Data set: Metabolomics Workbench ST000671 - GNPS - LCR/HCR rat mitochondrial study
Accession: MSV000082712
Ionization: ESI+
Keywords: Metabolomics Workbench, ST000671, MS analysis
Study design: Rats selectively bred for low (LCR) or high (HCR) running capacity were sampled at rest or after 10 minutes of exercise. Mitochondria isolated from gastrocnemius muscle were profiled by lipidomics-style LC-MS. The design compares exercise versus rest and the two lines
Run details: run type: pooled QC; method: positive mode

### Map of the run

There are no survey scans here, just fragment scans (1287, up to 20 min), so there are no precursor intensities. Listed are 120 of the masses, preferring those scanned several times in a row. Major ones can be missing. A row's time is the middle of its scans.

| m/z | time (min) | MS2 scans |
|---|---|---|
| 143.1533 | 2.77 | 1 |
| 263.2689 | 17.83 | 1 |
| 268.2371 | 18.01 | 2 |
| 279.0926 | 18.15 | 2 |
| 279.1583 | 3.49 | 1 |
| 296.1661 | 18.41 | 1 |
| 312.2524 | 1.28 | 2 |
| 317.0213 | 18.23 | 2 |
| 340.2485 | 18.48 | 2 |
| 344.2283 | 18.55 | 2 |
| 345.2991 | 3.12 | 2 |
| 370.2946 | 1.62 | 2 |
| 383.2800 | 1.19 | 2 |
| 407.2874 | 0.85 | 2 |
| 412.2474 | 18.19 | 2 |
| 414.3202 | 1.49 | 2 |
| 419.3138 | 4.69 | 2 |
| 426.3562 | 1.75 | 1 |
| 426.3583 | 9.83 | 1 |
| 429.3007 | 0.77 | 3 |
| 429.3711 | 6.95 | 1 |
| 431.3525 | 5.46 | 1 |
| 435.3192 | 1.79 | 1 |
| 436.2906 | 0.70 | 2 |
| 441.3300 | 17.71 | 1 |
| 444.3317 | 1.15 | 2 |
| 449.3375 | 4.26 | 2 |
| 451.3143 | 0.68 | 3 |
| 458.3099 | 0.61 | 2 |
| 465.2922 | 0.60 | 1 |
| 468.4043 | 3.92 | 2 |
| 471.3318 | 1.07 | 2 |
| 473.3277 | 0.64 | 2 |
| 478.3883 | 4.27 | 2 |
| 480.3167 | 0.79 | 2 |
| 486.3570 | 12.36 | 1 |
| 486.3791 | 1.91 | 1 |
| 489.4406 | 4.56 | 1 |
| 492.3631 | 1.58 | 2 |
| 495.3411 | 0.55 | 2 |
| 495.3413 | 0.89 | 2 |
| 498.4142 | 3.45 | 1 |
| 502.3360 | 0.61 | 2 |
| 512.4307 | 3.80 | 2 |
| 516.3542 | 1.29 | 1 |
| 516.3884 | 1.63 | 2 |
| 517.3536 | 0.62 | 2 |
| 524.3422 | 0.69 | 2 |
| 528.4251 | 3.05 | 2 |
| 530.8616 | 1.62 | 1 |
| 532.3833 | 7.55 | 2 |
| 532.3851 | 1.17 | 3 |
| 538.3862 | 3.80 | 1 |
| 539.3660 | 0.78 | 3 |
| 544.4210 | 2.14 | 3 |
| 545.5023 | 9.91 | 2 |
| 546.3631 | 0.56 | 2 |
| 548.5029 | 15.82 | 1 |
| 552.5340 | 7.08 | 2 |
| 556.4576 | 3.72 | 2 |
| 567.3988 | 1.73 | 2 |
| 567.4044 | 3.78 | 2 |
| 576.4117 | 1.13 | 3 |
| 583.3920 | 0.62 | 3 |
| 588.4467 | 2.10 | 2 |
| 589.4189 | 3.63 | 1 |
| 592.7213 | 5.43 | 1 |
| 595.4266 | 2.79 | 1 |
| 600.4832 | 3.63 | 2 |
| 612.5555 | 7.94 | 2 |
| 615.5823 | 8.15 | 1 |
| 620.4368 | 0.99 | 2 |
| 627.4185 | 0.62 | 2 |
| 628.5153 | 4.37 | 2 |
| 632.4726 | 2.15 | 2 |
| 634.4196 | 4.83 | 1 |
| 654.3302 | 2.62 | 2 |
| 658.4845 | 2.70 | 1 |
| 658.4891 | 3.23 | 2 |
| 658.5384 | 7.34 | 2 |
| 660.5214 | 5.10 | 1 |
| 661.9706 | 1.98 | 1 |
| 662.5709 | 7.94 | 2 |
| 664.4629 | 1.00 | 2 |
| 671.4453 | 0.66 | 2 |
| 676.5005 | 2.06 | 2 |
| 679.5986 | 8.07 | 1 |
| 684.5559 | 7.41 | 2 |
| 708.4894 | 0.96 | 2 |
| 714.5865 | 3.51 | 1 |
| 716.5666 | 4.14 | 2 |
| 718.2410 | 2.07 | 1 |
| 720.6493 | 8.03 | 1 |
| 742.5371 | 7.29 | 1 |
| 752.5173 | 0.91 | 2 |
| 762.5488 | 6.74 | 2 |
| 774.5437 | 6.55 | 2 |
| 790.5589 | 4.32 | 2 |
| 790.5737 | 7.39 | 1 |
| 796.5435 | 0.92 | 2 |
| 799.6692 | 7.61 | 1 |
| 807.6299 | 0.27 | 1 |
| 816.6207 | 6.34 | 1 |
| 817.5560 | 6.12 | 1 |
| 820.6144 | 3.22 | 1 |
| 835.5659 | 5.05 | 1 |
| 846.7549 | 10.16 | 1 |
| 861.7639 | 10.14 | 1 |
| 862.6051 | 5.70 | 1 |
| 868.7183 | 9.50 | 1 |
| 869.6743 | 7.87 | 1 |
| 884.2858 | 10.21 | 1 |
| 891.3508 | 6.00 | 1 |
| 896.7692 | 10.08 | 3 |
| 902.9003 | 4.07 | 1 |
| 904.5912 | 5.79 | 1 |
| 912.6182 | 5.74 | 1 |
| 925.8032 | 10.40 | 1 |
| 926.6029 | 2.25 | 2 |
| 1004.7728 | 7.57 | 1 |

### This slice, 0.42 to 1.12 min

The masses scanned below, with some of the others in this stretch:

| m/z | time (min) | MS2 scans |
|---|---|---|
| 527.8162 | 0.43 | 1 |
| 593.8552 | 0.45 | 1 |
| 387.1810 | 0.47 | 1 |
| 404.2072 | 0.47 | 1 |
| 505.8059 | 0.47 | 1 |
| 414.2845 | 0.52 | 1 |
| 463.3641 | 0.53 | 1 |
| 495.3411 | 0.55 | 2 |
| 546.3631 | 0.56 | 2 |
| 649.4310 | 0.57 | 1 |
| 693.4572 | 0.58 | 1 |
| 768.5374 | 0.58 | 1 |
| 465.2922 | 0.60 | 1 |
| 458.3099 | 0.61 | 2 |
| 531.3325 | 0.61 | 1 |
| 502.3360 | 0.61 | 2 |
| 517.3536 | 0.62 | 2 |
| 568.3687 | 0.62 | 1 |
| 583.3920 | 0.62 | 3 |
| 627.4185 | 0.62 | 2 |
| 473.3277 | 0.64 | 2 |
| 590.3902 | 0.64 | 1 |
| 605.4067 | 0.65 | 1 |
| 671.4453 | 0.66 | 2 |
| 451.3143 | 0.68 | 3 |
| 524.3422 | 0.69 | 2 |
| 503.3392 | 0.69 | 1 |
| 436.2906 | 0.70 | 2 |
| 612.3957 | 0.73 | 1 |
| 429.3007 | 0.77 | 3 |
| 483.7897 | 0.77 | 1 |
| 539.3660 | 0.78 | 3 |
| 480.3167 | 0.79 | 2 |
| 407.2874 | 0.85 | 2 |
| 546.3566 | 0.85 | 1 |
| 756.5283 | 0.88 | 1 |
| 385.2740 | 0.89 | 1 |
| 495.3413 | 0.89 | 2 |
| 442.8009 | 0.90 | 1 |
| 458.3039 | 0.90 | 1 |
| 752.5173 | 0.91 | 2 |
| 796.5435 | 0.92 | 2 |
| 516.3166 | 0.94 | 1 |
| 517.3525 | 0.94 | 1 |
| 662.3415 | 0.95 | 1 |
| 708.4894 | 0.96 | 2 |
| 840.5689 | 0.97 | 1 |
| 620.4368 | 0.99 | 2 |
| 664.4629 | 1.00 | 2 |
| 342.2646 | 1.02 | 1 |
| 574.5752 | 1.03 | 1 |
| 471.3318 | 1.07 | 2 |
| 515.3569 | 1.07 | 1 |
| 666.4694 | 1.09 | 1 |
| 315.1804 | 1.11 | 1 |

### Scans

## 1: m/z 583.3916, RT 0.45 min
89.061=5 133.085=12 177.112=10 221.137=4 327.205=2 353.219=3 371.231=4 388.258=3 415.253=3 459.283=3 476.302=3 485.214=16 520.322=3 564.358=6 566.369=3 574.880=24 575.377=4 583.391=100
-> Small ions: 89.061 C4H9O2+. Often a marker: 89.061 (polyethylene glycol unit); isomers are possible.

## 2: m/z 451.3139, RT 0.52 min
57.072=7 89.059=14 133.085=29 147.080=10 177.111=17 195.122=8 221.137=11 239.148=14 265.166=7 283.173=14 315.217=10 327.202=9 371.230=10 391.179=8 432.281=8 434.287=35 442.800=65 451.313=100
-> Losses from the precursor: NH3 to 434.287. Small ions: 89.059 C4H9O2+. Often a marker: 89.059 (polyethylene glycol unit); isomers are possible.

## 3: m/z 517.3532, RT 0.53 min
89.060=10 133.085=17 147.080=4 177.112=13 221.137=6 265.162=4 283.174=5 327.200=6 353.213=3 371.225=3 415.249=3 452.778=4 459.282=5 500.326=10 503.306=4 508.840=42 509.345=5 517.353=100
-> Losses from the precursor: NH3 to 500.326. Small ions: 89.060 C4H9O2+. Often a marker: 89.060 (polyethylene glycol unit); isomers are possible.

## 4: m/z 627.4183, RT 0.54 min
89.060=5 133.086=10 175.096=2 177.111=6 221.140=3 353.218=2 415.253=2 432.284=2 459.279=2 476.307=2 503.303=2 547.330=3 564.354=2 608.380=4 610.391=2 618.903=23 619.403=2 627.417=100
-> Small ions: 89.060 C4H9O2+. Often a marker: 89.060 (polyethylene glycol unit); isomers are possible.

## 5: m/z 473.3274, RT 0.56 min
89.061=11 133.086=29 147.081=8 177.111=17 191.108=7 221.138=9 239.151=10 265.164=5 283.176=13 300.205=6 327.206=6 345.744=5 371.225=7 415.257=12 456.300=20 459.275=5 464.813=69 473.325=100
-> Losses from the precursor: NH3 to 456.300. Small ions: 89.061 C4H9O2+. Often a marker: 89.061 (polyethylene glycol unit); isomers are possible.

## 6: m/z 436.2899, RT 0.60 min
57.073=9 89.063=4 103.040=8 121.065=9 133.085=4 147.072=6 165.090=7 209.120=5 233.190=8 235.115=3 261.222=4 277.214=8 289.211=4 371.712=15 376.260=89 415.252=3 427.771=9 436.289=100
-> Small ions: 121.065 C8H9O+, 103.040 C4H7O3+.

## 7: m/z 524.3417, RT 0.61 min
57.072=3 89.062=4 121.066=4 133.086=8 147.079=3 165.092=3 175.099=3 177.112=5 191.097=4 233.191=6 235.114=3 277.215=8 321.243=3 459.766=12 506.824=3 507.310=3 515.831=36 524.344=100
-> Small ions: 121.066 C8H9O+.

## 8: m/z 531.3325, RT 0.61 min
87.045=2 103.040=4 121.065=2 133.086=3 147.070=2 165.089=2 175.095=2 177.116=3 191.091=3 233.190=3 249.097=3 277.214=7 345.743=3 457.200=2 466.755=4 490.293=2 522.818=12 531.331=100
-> Small ions: 121.065 C8H9O+, 87.045 C4H7O2+.

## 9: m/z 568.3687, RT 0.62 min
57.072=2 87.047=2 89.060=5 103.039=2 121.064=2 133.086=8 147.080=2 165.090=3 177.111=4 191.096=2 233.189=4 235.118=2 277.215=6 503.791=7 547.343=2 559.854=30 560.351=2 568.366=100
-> Small ions: 103.039 C4H7O3+, 89.060 C4H9O2+. Often a marker: 89.060 (polyethylene glycol unit); isomers are possible.

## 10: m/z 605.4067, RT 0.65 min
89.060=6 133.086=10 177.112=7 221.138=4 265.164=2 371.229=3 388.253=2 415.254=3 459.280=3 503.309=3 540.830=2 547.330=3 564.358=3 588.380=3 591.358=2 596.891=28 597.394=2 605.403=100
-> Losses from the precursor: NH3 to 588.380. Small ions: 89.060 C4H9O2+. Often a marker: 89.060 (polyethylene glycol unit); isomers are possible.

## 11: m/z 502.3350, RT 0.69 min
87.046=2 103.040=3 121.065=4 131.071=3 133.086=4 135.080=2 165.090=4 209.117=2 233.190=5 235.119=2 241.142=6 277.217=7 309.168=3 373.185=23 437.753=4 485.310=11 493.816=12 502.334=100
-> Losses from the precursor: NH3 to 485.310. Small ions: 131.071 C6H11O3+.

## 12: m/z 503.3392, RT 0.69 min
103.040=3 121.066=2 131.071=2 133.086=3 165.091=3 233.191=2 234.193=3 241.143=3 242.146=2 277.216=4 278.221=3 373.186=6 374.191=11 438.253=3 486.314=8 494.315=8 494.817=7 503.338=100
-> Tentative composition C26H48NO8+. What was isolated is the M+1 isotope of that ion.

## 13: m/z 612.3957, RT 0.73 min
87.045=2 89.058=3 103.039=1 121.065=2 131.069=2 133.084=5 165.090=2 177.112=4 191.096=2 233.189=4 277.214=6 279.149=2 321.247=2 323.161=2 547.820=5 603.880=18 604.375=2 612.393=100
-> Small ions: 103.039 C4H7O3+, 87.045 C4H7O2+.

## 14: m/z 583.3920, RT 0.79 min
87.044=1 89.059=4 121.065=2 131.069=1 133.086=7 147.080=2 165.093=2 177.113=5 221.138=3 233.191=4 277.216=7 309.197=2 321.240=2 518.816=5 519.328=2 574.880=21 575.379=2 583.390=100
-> Small ions: 89.059 C4H9O2+, 87.044 C4H7O2+. Often a marker: 89.059 (polyethylene glycol unit); isomers are possible.

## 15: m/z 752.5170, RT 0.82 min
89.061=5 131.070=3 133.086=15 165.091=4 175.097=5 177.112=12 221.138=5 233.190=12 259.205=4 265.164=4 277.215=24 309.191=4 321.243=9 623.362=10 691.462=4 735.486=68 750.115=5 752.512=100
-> Likely formula C38H70O13 ([M+NH4]+, ion C38H74NO13+). Confidence 0.96.
Structure candidates for C38H70O13 [M+NH4]+, most likely first: CC(C)(C)CC(C)(C)c1ccc(OCCOCCOCCOCCOCCOCCOCCOCCOCCOCCOCCOCCO)cc1, p=48%; CCCCCCCCc1ccc(OCCOCCOCCOCCOCCOCCOCCOCCOCCOCCOCCOCCO)cc1, p=7%; other, p=45%
Fragment ions: 89.061 C4H9O2+; 131.070 C6H11O3+; 133.086 C6H13O3+; 165.091 C10H13O2+; 175.097 C8H15O4+; 177.112 C8H17O4+; 221.138 C10H21O5+; 233.190 C16H25O+; 259.205 C18H27O+; 265.164 C12H25O6+; 277.215 C18H29O2+; 309.191 C14H29O7+; 321.243 C20H33O3+; 623.362 C30H55O13+; 691.462 C36H67O12+ loss of C2H7NO; 735.486 C38H71O13+ loss of NH3; 752.512 precursor

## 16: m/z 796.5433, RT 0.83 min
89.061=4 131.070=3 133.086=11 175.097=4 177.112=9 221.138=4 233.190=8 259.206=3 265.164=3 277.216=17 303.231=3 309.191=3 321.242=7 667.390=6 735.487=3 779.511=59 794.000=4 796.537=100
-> Tentatively Triton X-100.13, CC(C)(C)CC(C)(C)c1ccc(OCCOCCOCCOCCOCCOCCOCCOCCOCCOCCOCCOCCOCCO)cc1 (C40H74O14, [M+NH4]+). Confidence 0.66.
Structure candidates for C40H74O14 [M+NH4]+, most likely first: Triton X-100.13, CC(C)(C)CC(C)(C)c1ccc(OCCOCCOCCOCCOCCOCCOCCOCCOCCOCCOCCOCCOCCO)cc1, p=66%; other, p=34%
Fragment ions: 131.070 C6H11O3+; 133.086 C6H13O3+; 175.097 C8H15O4+; 177.112 C8H17O4+; 221.138 C10H21O5+; 233.190 C16H25O+; 259.206 C18H27O+; 265.164 C12H25O6+; 277.216 C18H29O2+; 303.231 C20H31O2+; 309.191 C14H29O7+; 321.242 C20H33O3+; 667.390 C32H59O14+; 735.487 C38H71O13+ loss of C2H7NO; 779.511 C40H75O14+ loss of NH3; 796.537 precursor

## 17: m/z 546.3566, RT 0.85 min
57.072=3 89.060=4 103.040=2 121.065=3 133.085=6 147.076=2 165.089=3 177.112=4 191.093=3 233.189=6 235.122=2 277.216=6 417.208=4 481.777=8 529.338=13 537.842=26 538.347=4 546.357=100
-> Small ions: 147.076 C5H11N2O3+, 103.040 C4H7O3+, 89.060 C4H9O2+. Often a marker: 89.060 (polyethylene glycol unit); isomers are possible.

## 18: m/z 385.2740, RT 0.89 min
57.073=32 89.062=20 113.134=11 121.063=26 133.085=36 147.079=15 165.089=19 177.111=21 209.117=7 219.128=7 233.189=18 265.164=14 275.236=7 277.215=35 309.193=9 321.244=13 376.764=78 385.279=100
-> Small ions: 113.134 C8H17+.

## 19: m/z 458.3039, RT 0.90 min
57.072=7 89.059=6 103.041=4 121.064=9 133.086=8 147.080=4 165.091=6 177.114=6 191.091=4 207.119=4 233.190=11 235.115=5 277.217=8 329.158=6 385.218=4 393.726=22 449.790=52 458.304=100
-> Small ions: 133.086 C6H13O3+, 89.059 C4H9O2+. Often a marker: 133.086 (polyethylene glycol unit); isomers are possible.

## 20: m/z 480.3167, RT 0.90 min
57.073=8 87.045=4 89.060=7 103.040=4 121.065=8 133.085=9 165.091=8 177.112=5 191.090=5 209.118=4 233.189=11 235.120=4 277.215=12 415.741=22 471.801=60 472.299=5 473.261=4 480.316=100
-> Small ions: 103.040 C4H7O3+, 89.060 C4H9O2+, 87.045 C4H7O2+.

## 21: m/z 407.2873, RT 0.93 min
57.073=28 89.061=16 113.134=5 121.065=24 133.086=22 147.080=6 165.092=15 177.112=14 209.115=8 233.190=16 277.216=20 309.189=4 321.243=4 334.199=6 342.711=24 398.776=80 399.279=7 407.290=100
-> Small ions: 121.065 C8H9O+, 89.061 C4H9O2+. Often a marker: 89.061 (polyethylene glycol unit); isomers are possible.

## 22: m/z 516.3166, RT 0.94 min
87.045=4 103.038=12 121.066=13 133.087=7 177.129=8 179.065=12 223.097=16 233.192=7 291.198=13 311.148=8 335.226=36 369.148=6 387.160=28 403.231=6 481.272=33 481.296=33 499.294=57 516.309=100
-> Small ions: 121.066 C8H9O+, 87.045 C4H7O2+.

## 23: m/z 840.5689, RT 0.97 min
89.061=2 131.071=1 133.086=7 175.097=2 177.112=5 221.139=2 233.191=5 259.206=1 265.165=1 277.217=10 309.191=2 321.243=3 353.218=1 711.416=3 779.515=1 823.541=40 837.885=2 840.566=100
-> Tentatively Triton X-100.14, CC(C)(C)CC(C)(C)c1ccc(OCCOCCOCCOCCOCCOCCOCCOCCOCCOCCOCCOCCOCCOCCO)cc1 (C42H78O15, [M+NH4]+). Confidence 0.59.
Structure candidates for C42H78O15 [M+NH4]+, most likely first: Triton X-100.14, CC(C)(C)CC(C)(C)c1ccc(OCCOCCOCCOCCOCCOCCOCCOCCOCCOCCOCCOCCOCCOCCO)cc1, p=59%; CCCCCCCCc1ccc(OCCOCCOCCOCCOCCOCCOCCOCCOCCOCCOCCOCCOCCOCCO)cc1, p=6%; other, p=35%
Fragment ions: 133.086 C6H13O3+; 175.097 C8H15O4+; 177.112 C8H17O4+; 221.139 C10H21O5+; 233.191 C16H25O+; 277.217 C18H29O2+; 321.243 C20H33O3+; 711.416 C34H63O15+; 823.541 C42H79O15+ loss of NH3; 840.566 precursor

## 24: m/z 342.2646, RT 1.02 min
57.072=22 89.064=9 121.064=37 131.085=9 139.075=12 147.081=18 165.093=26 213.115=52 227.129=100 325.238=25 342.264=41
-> Tentative composition C19H36NO4+. Confidence 0.80.
Fragment ions: 131.085 C10H11+; 139.075 C8H11O2+; 147.081 C10H11O+; 227.129 C12H19O4+; 325.238 C19H33O4+ loss of NH3; 342.264 precursor

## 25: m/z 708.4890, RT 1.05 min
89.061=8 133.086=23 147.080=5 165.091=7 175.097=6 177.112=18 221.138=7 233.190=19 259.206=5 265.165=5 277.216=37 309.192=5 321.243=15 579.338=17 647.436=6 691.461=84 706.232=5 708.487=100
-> Tentatively Octoxynol-11, CC(C)(C)CC(C)(C)c1ccc(OCCOCCOCCOCCOCCOCCOCCOCCOCCOCCOCCO)cc1 (C36H66O12, [M+NH4]+). Confidence 0.56. Likely class: Benzene and substituted derivatives.
Structure candidates for C36H66O12 [M+NH4]+, most likely first: Octoxynol-11, CC(C)(C)CC(C)(C)c1ccc(OCCOCCOCCOCCOCCOCCOCCOCCOCCOCCOCCO)cc1, p=56%; CCCCCCCCc1ccc(OCCOCCOCCOCCOCCOCCOCCOCCOCCOCCOCCO)cc1, p=8%; other, p=36%
Fragment ions: 133.086 C6H13O3+; 147.080 C10H11O+; 165.091 C10H13O2+; 175.097 C8H15O4+; 177.112 C8H17O4+; 221.138 C10H21O5+; 233.190 C16H25O+; 259.206 C18H27O+; 265.165 C12H25O6+; 277.216 C18H29O2+; 309.192 C14H29O7+; 321.243 C20H33O3+; 579.338 C28H51O12+; 647.436 C34H63O11+ loss of C2H7NO; 691.461 C36H67O12+ loss of NH3; 708.487 precursor

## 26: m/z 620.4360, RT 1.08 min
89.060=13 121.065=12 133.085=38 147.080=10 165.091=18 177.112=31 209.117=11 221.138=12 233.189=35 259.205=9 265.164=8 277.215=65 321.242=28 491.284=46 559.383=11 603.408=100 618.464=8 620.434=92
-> Tentatively Igepal CA, CC(C)(C)CC(C)(C)c1ccc(OCCOCCOCCOCCOCCOCCOCCOCCOCCO)cc1 or a related isomer (C32H58O10, [M+NH4]+). Confidence 0.52. Likely class: Benzene and substituted derivatives.
Structure candidates for C32H58O10 [M+NH4]+, most likely first: Igepal CA, CC(C)(C)CC(C)(C)c1ccc(OCCOCCOCCOCCOCCOCCOCCOCCOCCO)cc1, p=41%; CCCCCCCCc1ccc(OCCOCCOCCOCCOCCOCCOCCOCCOCCO)cc1, p=8%; other, p=51%
Fragment ions: 89.060 C4H9O2+; 121.065 C8H9O+; 133.085 C6H13O3+; 147.080 C10H11O+; 165.091 C10H13O2+; 177.112 C8H17O4+; 209.117 C12H17O3+; 221.138 C10H21O5+; 233.189 C16H25O+; 259.205 C18H27O+; 265.164 C12H25O6+; 277.215 C18H29O2+; 321.242 C20H33O3+; 491.284 C24H43O10+; 559.383 C30H55O9+ loss of C2H7NO; 603.408 C32H59O10+ loss of NH3; 620.434 precursor

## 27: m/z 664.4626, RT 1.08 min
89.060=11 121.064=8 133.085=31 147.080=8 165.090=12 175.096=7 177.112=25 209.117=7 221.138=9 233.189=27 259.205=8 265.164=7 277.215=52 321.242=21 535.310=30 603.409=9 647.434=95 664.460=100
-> Likely formula C34H62O11 ([M+NH4]+, ion C34H66NO11+). Confidence 0.94.
Structure candidates for C34H62O11 [M+NH4]+, most likely first: Oxtoxynol-10, CC(C)(C)CC(C)(C)c1ccc(OCCOCCOCCOCCOCCOCCOCCOCCOCCOCCO)cc1, p=48%; other, p=52%
Fragment ions: 89.060 C4H9O2+; 121.064 C8H9O+; 133.085 C6H13O3+; 147.080 C10H11O+; 165.090 C10H13O2+; 175.096 C8H15O4+; 177.112 C8H17O4+; 209.117 C12H17O3+; 221.138 C10H21O5+; 233.189 C16H25O+; 259.205 C18H27O+; 265.164 C12H25O6+; 277.215 C18H29O2+; 321.242 C20H33O3+; 535.310 C26H47O11+; 603.409 C32H59O10+ loss of C2H7NO; 647.434 C34H63O11+ loss of NH3; 664.460 precursor

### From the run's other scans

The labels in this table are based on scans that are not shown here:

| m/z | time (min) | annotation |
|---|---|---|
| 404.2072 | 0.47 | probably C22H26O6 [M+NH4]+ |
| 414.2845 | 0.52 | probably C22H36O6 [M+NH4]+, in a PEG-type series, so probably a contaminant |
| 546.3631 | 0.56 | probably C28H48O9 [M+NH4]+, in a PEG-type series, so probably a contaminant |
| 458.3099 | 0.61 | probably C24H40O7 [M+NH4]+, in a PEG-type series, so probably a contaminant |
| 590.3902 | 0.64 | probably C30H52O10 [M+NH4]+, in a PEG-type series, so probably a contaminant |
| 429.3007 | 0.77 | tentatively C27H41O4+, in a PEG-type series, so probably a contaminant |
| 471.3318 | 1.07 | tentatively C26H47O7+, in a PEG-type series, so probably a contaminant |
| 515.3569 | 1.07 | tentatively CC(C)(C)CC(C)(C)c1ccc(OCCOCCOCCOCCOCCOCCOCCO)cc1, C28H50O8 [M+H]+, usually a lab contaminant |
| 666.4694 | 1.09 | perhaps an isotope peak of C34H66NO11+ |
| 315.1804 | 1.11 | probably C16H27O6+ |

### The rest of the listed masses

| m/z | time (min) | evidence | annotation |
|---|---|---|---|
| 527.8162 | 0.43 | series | likely an ethoxylated polymer, one of a series 44.026 Da apart in neutral mass |
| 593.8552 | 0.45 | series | likely an ethoxylated polymer, one of a series 44.026 Da apart in neutral mass |
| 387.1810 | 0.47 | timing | probably [M+H]+ of the molecule that gives 404.2072 (C22H26O6) |
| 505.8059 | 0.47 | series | likely an ethoxylated polymer, one of a series 44.026 Da apart in neutral mass |
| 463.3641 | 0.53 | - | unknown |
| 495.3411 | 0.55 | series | likely an ethoxylated polymer, one of a series 44.026 Da apart in neutral mass |
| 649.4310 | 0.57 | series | likely an ethoxylated polymer, one of a series 44.026 Da apart in neutral mass |
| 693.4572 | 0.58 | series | likely an ethoxylated polymer, one of a series 44.026 Da apart in neutral mass |
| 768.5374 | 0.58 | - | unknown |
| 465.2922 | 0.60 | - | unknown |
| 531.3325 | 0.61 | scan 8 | unknown |
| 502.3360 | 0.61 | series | likely an ethoxylated polymer, one of a series 44.026 Da apart in neutral mass |
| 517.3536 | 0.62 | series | likely an ethoxylated polymer, one of a series 44.026 Da apart in neutral mass |
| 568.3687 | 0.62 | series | likely an ethoxylated polymer, one of a series 44.026 Da apart in neutral mass |
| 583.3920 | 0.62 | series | likely an ethoxylated polymer, one of a series 44.026 Da apart in neutral mass |
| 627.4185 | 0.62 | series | likely an ethoxylated polymer, one of a series 44.026 Da apart in neutral mass |
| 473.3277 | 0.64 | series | likely an ethoxylated polymer, one of a series 44.026 Da apart in neutral mass |
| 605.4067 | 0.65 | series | likely an ethoxylated polymer, one of a series 44.026 Da apart in neutral mass |
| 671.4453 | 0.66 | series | likely an ethoxylated polymer, one of a series 44.026 Da apart in neutral mass |
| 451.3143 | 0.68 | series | likely an ethoxylated polymer, one of a series 44.026 Da apart in neutral mass |
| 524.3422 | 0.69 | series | likely an ethoxylated polymer, one of a series 44.026 Da apart in neutral mass |
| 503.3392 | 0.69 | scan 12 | perhaps an isotope peak of C26H48NO8+ |
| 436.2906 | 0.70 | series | likely an ethoxylated polymer, one of a series 44.026 Da apart in neutral mass |
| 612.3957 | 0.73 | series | likely an ethoxylated polymer, one of a series 44.026 Da apart in neutral mass |
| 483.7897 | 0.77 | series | likely an ethoxylated polymer, one of a series 44.026 Da apart in neutral mass |
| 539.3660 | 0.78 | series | likely an ethoxylated polymer, one of a series 44.026 Da apart in neutral mass |
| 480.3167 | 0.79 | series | likely an ethoxylated polymer, one of a series 44.026 Da apart in neutral mass |
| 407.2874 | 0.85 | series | likely an ethoxylated polymer, one of a series 44.026 Da apart in neutral mass |
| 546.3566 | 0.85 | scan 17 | unknown |
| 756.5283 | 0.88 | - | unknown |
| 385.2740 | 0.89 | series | likely an ethoxylated polymer, one of a series 44.026 Da apart in neutral mass |
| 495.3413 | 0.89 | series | likely an ethoxylated polymer, one of a series 44.026 Da apart in neutral mass |
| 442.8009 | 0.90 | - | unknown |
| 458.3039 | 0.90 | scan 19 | unknown |
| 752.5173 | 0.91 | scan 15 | probably C38H70O13 [M+NH4]+, in a PEG-type series, so probably a contaminant |
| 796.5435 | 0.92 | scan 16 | tentatively Triton X-100.13, C40H74O14 [M+NH4]+, usually a lab contaminant |
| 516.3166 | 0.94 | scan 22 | unknown |
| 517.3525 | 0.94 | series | likely an ethoxylated polymer, one of a series 44.026 Da apart in neutral mass |
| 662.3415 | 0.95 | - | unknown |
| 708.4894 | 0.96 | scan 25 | tentatively Octoxynol-11, C36H66O12 [M+NH4]+, usually a lab contaminant |
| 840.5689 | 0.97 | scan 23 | tentatively Triton X-100.14, C42H78O15 [M+NH4]+, usually a lab contaminant |
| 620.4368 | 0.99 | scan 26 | tentatively Igepal CA or an isomer, C32H58O10 [M+NH4]+, usually a lab contaminant |
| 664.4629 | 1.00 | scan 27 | probably C34H62O11 [M+NH4]+, in a PEG-type series, so probably a contaminant |
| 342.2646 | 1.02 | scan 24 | tentatively C19H36NO4+ |
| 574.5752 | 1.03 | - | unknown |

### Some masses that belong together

- At 0.47 min, 2 masses probably come from one molecule, C22H26O6: 404.2072 [M+NH4]+ and 387.1810 [M+H]+.